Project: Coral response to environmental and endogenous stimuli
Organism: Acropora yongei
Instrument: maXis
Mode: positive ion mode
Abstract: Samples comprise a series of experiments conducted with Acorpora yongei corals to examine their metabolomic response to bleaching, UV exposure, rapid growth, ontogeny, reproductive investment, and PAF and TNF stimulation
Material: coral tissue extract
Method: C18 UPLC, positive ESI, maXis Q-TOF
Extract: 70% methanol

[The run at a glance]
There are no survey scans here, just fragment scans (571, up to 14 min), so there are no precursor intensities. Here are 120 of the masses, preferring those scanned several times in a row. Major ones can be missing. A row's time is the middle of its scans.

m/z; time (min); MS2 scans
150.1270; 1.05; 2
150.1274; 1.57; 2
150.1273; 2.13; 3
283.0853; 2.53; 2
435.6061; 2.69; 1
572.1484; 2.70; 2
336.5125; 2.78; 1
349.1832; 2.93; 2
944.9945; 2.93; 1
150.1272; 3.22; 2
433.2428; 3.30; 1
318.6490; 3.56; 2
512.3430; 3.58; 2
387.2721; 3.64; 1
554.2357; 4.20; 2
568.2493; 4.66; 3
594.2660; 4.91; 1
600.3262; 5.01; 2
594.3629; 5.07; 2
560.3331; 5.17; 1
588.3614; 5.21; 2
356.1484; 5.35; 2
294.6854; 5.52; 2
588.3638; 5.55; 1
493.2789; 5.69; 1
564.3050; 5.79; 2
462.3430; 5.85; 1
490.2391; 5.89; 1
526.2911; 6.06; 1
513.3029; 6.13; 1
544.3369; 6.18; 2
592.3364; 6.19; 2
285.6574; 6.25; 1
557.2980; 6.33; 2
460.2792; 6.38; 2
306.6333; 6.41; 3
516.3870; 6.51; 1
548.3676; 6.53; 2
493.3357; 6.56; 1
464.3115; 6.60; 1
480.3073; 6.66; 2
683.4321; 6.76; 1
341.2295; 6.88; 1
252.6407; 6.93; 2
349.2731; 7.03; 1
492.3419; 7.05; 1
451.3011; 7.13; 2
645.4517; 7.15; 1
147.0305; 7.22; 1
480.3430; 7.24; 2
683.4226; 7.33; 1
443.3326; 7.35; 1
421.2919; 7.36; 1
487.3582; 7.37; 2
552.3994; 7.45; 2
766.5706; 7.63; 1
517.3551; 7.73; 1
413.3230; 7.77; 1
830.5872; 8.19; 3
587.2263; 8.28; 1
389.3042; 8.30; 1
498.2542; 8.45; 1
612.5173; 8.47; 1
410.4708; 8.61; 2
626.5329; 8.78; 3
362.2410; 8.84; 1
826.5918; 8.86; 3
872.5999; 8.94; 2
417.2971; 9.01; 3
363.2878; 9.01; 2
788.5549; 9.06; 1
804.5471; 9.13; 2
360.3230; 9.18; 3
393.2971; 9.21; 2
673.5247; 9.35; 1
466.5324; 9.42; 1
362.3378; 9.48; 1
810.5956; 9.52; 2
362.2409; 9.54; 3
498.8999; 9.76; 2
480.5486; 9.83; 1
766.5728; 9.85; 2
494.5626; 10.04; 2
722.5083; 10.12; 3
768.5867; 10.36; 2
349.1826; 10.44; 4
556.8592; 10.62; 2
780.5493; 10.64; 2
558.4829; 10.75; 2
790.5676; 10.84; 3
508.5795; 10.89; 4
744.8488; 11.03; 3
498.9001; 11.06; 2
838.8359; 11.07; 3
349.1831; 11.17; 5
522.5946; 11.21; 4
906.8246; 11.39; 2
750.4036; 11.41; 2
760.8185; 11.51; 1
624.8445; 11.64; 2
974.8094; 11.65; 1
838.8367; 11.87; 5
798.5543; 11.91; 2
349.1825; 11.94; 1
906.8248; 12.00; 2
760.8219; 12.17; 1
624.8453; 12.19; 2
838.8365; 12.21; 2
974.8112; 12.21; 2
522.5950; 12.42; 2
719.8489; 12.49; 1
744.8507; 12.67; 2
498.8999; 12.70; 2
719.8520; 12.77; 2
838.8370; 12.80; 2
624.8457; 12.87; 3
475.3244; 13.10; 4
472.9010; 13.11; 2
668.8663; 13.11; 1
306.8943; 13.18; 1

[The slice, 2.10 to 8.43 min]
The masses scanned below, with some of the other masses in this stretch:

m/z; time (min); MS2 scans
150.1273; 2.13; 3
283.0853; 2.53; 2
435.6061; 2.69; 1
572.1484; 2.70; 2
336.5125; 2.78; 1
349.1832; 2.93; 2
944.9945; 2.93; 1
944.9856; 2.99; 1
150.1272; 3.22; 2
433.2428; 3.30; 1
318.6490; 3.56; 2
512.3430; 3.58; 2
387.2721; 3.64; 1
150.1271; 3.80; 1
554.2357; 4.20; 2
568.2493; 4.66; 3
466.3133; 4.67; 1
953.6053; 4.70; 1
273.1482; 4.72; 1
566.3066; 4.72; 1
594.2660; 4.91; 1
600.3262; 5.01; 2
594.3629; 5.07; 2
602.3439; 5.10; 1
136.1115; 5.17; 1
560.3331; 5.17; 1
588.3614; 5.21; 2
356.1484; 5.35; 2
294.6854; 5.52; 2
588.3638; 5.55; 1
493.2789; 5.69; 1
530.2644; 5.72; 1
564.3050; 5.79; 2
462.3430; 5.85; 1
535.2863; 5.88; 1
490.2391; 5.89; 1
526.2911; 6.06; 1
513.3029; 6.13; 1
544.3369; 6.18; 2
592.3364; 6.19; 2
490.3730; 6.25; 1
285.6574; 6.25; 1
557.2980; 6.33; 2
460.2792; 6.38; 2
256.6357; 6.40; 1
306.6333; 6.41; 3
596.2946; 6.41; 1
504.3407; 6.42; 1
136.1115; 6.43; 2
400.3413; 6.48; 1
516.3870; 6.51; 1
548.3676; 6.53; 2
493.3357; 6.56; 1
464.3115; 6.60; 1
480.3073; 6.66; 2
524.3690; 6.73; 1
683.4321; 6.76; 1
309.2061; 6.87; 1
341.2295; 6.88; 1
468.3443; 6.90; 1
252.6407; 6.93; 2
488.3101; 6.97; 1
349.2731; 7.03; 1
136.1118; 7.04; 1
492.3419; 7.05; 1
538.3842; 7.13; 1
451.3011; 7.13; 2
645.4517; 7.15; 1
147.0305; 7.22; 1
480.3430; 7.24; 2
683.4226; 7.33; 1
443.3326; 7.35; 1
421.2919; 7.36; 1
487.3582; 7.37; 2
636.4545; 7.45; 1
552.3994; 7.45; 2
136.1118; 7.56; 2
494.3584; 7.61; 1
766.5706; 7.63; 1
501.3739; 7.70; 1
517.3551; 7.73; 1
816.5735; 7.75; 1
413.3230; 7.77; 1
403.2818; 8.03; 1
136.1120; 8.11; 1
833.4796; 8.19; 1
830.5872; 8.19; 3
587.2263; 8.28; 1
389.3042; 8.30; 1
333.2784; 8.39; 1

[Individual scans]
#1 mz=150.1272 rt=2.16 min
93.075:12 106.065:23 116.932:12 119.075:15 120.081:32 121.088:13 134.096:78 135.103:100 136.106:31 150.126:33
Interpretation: The ion is C10H16N+. Confidence 1.00. Class: Pyridines and derivatives.
Peak assignments: m/z 150.126 C10H16N+ precursor; m/z 134.096 C9H12N+ (CH4 lost); m/z 120.081 C8H10N+ (C2H6 lost); m/z 106.065 C7H8N+ (C3H8 lost)

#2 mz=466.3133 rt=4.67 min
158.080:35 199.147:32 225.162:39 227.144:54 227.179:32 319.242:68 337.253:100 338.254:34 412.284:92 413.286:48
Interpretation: [M+H]+ of C26H43NO6, probably glycocholic acid, CC(CCC(=O)NCC(=O)O)C1CCC2C3C(O)CC4CC(O)CCC4(C)C3CC(O)C12C. Confidence 0.82. Class: Steroids and steroid derivatives.
Peak assignments: m/z 413.286 C23H41O6+ (C3H3N lost); m/z 412.284 C26H38NO3+ (3 H2O lost); m/z 337.253 C24H33O+; m/z 319.242 C24H31+; m/z 227.179 C17H23+; m/z 227.144 C16H19O+; m/z 225.162 C17H21+; m/z 199.147 C15H19+; m/z 158.080 C7H12NO3+ from *C(C)CCC(=O)NCC(=O)O
Possible structures for C26H43NO6 [M+H]+ (probability): 0.82 glycocholic acid, CC(CCC(=O)NCC(=O)O)C1CCC2C3C(O)CC4CC(O)CCC4(C)C3CC(O)C12C; 0.18 not listed

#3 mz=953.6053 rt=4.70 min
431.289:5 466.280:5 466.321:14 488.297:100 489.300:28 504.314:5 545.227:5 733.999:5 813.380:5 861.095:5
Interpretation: Appears at about the same time as scan 2, and the two masses fit one molecule, C26H43NO6, as [M+H]+ there and [2M+Na]+ here. That would make the ion C52H86N2NaO12+.
Peak assignments: m/z 545.227 C22H38N2NaO12+

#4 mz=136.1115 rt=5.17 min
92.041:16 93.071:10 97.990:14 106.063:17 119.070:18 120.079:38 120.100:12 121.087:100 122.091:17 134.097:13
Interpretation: The ion is C9H14N+. Some main peaks are unassigned, so the spectrum may be mixed.

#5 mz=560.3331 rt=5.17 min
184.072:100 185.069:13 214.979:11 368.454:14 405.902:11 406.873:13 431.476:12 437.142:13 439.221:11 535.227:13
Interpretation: Tentative composition C28H51NO8P+. Confidence 0.51.
Peak assignments: m/z 184.072 C5H15NO4P+

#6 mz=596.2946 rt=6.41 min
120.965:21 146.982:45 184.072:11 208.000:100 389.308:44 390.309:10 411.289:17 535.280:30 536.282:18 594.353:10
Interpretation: Tentative composition C28H48NNaO9P+. This ion alone may not settle the call. Confidence 0.61.
Peak assignments: m/z 535.280 C27H45NaO7P+ (CH3NO2 lost); m/z 389.308 C25H41O3+; m/z 146.982 C2H5NaO4P+

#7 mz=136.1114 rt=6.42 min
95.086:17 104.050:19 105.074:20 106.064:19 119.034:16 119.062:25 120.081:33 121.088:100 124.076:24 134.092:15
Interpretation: The ion is C9H14N+. Confidence 0.98.
Peak assignments: m/z 120.081 C8H10N+ (CH4 lost); m/z 106.064 C7H8N+ (C2H6 lost); m/z 95.086 C7H11+ (C2H3N lost)

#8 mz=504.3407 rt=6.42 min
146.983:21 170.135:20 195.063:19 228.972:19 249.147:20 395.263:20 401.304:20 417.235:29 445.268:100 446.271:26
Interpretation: Tentative composition C24H52NNaO6P+. This scan alone may not settle the call.

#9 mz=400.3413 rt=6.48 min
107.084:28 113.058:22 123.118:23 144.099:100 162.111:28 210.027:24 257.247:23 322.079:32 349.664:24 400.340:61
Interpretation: Tentative composition C23H46NO4+. Some main peaks are unassigned, so the spectrum may be mixed.

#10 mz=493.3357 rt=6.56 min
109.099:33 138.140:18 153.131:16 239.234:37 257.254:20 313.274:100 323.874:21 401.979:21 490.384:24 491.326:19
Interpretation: Tentative composition C25H49O9+. Some main peaks are unassigned, so the spectrum may be mixed.

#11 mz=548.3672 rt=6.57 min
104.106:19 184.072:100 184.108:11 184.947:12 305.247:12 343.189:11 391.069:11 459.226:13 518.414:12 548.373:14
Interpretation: Tentatively the lipid LPC 20:2 (C28H54NO7P, [M+H]+). This scan alone may not settle the call. Confidence 0.69.
Peak assignments: m/z 548.373 C28H55NO7P+ precursor; m/z 343.189 C14H32O7P+; m/z 305.247 C20H33O2+; m/z 184.108 C6H19NO3P+; m/z 184.072 C5H15NO4P+; m/z 104.106 C5H14NO+

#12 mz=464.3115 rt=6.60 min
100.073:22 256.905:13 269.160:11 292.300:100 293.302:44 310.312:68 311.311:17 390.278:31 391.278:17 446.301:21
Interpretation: Tentative composition C23H47NO6P+. Confidence 0.85.
Peak assignments: m/z 446.301 C23H45NO5P+ (H2O lost); m/z 390.278 C20H41NO4P+ (C3H6O2 lost); m/z 310.312 C20H40NO+; m/z 292.300 C20H38N+

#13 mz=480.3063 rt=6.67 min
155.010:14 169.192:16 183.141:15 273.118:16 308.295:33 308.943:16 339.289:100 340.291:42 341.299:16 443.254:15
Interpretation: Tentative composition C23H47NO7P+. Confidence 0.74. Class: Glycerophospholipids.
Peak assignments: m/z 339.289 C21H39O3+; m/z 308.295 C20H38NO+; m/z 155.010 C3H8O5P+

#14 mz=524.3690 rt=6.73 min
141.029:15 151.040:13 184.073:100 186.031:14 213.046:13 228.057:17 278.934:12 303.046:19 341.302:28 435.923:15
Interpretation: Tentative composition C26H55NO7P+. This scan alone may not settle the call.

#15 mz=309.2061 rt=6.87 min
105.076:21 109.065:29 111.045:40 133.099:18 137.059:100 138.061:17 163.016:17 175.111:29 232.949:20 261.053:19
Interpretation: Tentative composition C18H29O4+. Some main peaks are unassigned, so the spectrum may be mixed.

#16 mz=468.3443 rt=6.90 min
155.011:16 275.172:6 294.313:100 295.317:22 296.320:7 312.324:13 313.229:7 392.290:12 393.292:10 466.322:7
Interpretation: Tentatively the lipid LPE O-18:0 (C23H50NO6P, [M+H]+). Confidence 0.57.
Peak assignments: m/z 392.290 C20H43NO4P+ (C3H8O2 lost); m/z 312.324 C20H42NO+; m/z 294.313 C20H40N+

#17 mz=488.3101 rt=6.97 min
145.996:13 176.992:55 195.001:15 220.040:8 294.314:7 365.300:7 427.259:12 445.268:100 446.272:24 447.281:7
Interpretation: Tentatively the lipid LPE O-18:1 (C23H48NO6P, [M+Na]+). Confidence 0.68.
Peak assignments: m/z 447.281 C21H45NaO6P+ (C2H3N lost); m/z 445.268 C21H43NaO6P+ (C2H5N lost); m/z 427.259 C21H41NaO5P+ (C2H7NO lost); m/z 365.300 C21H42NaO3+; m/z 294.314 C20H40N+; m/z 176.992 C3H7NaO5P+; m/z 145.996 C2H6NNaO3P+

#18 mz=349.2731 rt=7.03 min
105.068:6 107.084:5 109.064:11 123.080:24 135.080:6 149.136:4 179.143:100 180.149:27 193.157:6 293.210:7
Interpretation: Ion C22H37O3+, likely [M+H]+ of C22H36O3; structure open. Confidence 0.90.
Peak assignments: m/z 293.210 C18H29O3+ (C4H8 lost); m/z 193.157 C13H21O+; m/z 179.143 C12H19O+; m/z 135.080 C9H11O+; m/z 123.080 C8H11O+; m/z 109.064 C7H9O+; m/z 107.084 C8H11+; m/z 105.068 C8H9+
Possible structures for C22H36O3 [M+H]+ (probability): 0.50 12,15-Epoxy-13,14-dimethyleicosa-10,12,14-trienoic acid, CCCCCc1oc(C=CCCCCCCCCC(=O)O)c(C)c1C; 0.04 10-(4-octylfuran-3-yl)dec-8-enoic acid, CCCCCCCCc1cocc1CC=CCCCCCCC(=O)O; 0.46 not listed

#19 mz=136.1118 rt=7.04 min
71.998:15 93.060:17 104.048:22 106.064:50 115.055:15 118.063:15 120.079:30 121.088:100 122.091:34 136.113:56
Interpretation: The ion is C9H14N+. Confidence 0.92.
Peak assignments: m/z 136.113 C9H14N+ precursor; m/z 120.079 C8H10N+ (CH4 lost); m/z 106.064 C7H8N+ (C2H6 lost)

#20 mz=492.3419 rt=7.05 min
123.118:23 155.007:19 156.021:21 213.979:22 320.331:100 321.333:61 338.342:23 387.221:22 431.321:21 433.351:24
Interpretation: Tentative composition C25H51NO6P+. This scan alone may not settle the call.

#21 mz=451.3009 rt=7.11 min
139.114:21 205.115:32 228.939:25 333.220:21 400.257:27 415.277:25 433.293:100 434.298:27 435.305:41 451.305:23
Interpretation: Tentative composition C24H44NaO6+. This scan alone may not settle the call.

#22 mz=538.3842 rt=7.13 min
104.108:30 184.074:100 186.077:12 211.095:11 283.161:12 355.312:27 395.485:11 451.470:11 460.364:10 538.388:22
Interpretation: Tentative composition C27H57NO7P+. Confidence 0.85. Class: Glycerophospholipids.
Peak assignments: m/z 538.388 C27H57NO7P+ precursor; m/z 211.095 C11H15O4+; m/z 104.108 C5H14NO+

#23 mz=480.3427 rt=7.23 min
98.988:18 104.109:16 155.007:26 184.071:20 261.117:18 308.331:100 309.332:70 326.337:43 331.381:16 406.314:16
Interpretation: Tentative composition C24H51NO6P+.

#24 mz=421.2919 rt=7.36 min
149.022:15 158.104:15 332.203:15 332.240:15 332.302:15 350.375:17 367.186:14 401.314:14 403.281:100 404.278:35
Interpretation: Tentative composition C25H41O5+. This scan alone may not settle the call. Some main peaks are unassigned, so the spectrum may be mixed.

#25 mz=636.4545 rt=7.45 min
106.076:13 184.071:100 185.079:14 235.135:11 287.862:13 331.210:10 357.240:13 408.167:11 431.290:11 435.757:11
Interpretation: Tentatively the lipid PC 25:0 (C33H66NO8P, [M+H]+). Confidence 0.57.
Peak assignments: m/z 431.290 C23H44O5P+; m/z 357.240 C16H38O6P+; m/z 185.079 C9H13O4+; m/z 184.071 C5H15NO4P+

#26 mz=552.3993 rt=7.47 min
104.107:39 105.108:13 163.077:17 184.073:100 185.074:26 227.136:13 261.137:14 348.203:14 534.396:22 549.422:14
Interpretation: Tentative composition C28H59NO7P+. Confidence 0.61.
Peak assignments: m/z 534.396 C28H57NO6P+ (H2O lost); m/z 184.073 C5H15NO4P+; m/z 163.077 C10H11O2+; m/z 104.107 C5H14NO+

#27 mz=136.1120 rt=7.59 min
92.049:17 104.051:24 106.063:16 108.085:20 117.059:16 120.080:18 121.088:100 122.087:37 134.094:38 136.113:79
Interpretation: Tentative composition C9H14N+. This scan alone may not settle the call.

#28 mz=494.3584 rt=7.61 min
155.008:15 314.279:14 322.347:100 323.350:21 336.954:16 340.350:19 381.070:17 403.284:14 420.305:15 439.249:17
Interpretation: Tentative composition C25H53NO6P+. This scan alone may not settle the call.

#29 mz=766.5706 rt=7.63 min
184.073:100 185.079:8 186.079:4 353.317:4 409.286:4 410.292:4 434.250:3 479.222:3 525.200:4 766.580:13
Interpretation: Tentative composition C44H81NO7P+. Confidence 0.86. Class: Glycerophospholipids.
Peak assignments: m/z 766.580 C44H81NO7P+ precursor; m/z 184.073 C5H15NO4P+

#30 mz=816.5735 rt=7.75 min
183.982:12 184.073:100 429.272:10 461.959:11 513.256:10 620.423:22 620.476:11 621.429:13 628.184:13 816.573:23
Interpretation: Tentative composition C44H83NO10P+. Confidence 0.65.
Peak assignments: m/z 816.573 C44H83NO10P+ precursor; m/z 620.423 C32H63NO8P+; m/z 184.073 C5H15NO4P+

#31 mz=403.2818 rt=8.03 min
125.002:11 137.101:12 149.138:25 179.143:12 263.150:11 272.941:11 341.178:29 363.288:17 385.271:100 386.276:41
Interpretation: Tentative composition C23H40NaO4+. Confidence 0.66.
Peak assignments: m/z 385.271 C23H38NaO3+ (H2O lost); m/z 179.143 C12H19O+

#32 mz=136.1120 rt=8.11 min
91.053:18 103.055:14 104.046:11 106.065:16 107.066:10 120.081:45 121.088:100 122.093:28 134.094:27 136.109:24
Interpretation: Tentative composition C9H14N+. This scan alone may not settle the call. Confidence 0.84.
Peak assignments: m/z 120.081 C8H10N+ (CH4 lost); m/z 106.065 C7H8N+ (C2H6 lost); m/z 91.053 C7H7+ (C2H7N lost)

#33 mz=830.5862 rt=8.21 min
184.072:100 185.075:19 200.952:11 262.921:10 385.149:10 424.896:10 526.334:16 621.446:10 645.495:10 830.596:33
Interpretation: Tentative composition C45H85NO10P+.
Peak assignments: m/z 830.596 C45H85NO10P+ precursor; m/z 621.446 C33H66O8P+; m/z 184.072 C5H15NO4P+

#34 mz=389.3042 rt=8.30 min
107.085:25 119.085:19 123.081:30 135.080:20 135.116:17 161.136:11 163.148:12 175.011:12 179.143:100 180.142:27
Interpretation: Tentative composition C25H41O3+. Confidence 0.79.
Peak assignments: m/z 179.143 C12H19O+; m/z 163.148 C12H19+; m/z 135.116 C10H15+; m/z 135.080 C9H11O+; m/z 123.081 C8H11O+; m/z 119.085 C9H11+; m/z 107.085 C8H11+

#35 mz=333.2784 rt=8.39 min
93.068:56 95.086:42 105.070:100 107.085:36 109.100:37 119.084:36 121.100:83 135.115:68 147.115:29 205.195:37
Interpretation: The ion is C22H37O2+. Confidence 0.99.
Peak assignments: m/z 205.195 C15H25+; m/z 135.115 C10H15+; m/z 121.100 C9H13+; m/z 119.084 C9H11+; m/z 109.100 C8H13+; m/z 107.085 C8H11+; m/z 105.070 C8H9+; m/z 95.086 C7H11+

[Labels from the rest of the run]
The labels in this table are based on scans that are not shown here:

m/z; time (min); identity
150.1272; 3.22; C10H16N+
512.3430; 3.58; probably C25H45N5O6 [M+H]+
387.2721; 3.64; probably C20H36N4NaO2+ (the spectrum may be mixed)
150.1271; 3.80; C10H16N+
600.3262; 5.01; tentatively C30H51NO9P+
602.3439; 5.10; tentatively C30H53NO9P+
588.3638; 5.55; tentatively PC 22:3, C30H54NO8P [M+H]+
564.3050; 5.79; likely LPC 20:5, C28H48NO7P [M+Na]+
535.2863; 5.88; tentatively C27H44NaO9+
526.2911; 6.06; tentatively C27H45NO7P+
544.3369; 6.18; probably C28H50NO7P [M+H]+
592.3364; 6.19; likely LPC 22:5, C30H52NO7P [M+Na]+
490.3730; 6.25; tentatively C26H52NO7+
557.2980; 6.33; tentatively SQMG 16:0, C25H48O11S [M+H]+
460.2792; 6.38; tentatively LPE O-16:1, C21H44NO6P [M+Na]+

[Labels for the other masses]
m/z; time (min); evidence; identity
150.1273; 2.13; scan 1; C10H16N+
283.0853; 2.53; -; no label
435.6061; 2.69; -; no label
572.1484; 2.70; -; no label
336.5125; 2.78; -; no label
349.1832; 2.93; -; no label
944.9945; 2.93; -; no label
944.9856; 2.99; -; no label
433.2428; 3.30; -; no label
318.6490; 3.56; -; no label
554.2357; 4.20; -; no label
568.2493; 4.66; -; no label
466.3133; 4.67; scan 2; likely glycocholic acid, C26H43NO6 [M+H]+
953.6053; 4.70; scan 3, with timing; probably [2M+Na]+ of the molecule that gives 466.3133 (likely glycocholic acid)
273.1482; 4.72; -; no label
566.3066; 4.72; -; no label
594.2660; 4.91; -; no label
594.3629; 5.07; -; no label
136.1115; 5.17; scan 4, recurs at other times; probably C9H14N+ (the spectrum may be mixed) (perhaps background, or a peak's tail)
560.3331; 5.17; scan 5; tentatively C28H51NO8P+
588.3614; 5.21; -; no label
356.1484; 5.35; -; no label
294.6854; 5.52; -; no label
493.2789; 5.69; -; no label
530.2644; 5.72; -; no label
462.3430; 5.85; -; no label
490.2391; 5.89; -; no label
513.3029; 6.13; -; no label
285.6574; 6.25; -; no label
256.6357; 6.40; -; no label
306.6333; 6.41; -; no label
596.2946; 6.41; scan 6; tentatively C28H48NNaO9P+
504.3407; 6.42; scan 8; tentatively C24H52NNaO6P+
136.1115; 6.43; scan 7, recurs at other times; C9H14N+ (perhaps background, or a peak's tail)
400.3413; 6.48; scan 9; tentatively C23H46NO4+ (the spectrum may be mixed)
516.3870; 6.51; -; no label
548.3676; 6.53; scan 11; tentatively LPC 20:2, C28H54NO7P [M+H]+
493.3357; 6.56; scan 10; tentatively C25H49O9+ (the spectrum may be mixed)
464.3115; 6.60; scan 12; tentatively C23H47NO6P+
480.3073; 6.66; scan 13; tentatively C23H47NO7P+
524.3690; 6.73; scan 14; tentatively C26H55NO7P+
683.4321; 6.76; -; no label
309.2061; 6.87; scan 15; tentatively C18H29O4+ (the spectrum may be mixed)
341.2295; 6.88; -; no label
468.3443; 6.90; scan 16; tentatively LPE O-18:0, C23H50NO6P [M+H]+
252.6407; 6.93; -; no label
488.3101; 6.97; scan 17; tentatively LPE O-18:1, C23H48NO6P [M+Na]+
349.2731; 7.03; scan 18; probably C22H36O3 [M+H]+
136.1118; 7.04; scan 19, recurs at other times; C9H14N+ (perhaps background, or a peak's tail)
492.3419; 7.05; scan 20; tentatively C25H51NO6P+
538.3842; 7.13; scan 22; tentatively C27H57NO7P+
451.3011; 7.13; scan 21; tentatively C24H44NaO6+
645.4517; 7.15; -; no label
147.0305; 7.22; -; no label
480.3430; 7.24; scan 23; tentatively C24H51NO6P+
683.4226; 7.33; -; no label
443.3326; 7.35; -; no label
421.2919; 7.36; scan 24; tentatively C25H41O5+ (the spectrum may be mixed)
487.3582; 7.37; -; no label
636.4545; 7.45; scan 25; tentatively PC 25:0, C33H66NO8P [M+H]+
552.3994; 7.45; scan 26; tentatively C28H59NO7P+
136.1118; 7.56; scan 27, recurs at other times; tentatively C9H14N+ (perhaps background, or a peak's tail)
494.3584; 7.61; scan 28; tentatively C25H53NO6P+
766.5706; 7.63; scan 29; tentatively C44H81NO7P+
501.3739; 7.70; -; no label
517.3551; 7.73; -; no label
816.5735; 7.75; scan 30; tentatively C44H83NO10P+
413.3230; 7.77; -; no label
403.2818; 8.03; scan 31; tentatively C23H40NaO4+
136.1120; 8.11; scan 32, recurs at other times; tentatively C9H14N+ (perhaps background, or a peak's tail)
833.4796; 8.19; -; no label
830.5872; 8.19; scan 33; tentatively C45H85NO10P+
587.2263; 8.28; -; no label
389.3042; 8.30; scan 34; tentatively C25H41O3+
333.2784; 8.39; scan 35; C22H37O2+

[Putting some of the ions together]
- At 4.67 min, 2 masses probably come from one molecule, likely glycocholic acid (C26H43NO6): 466.3133 [M+H]+ and 953.6053 [2M+Na]+.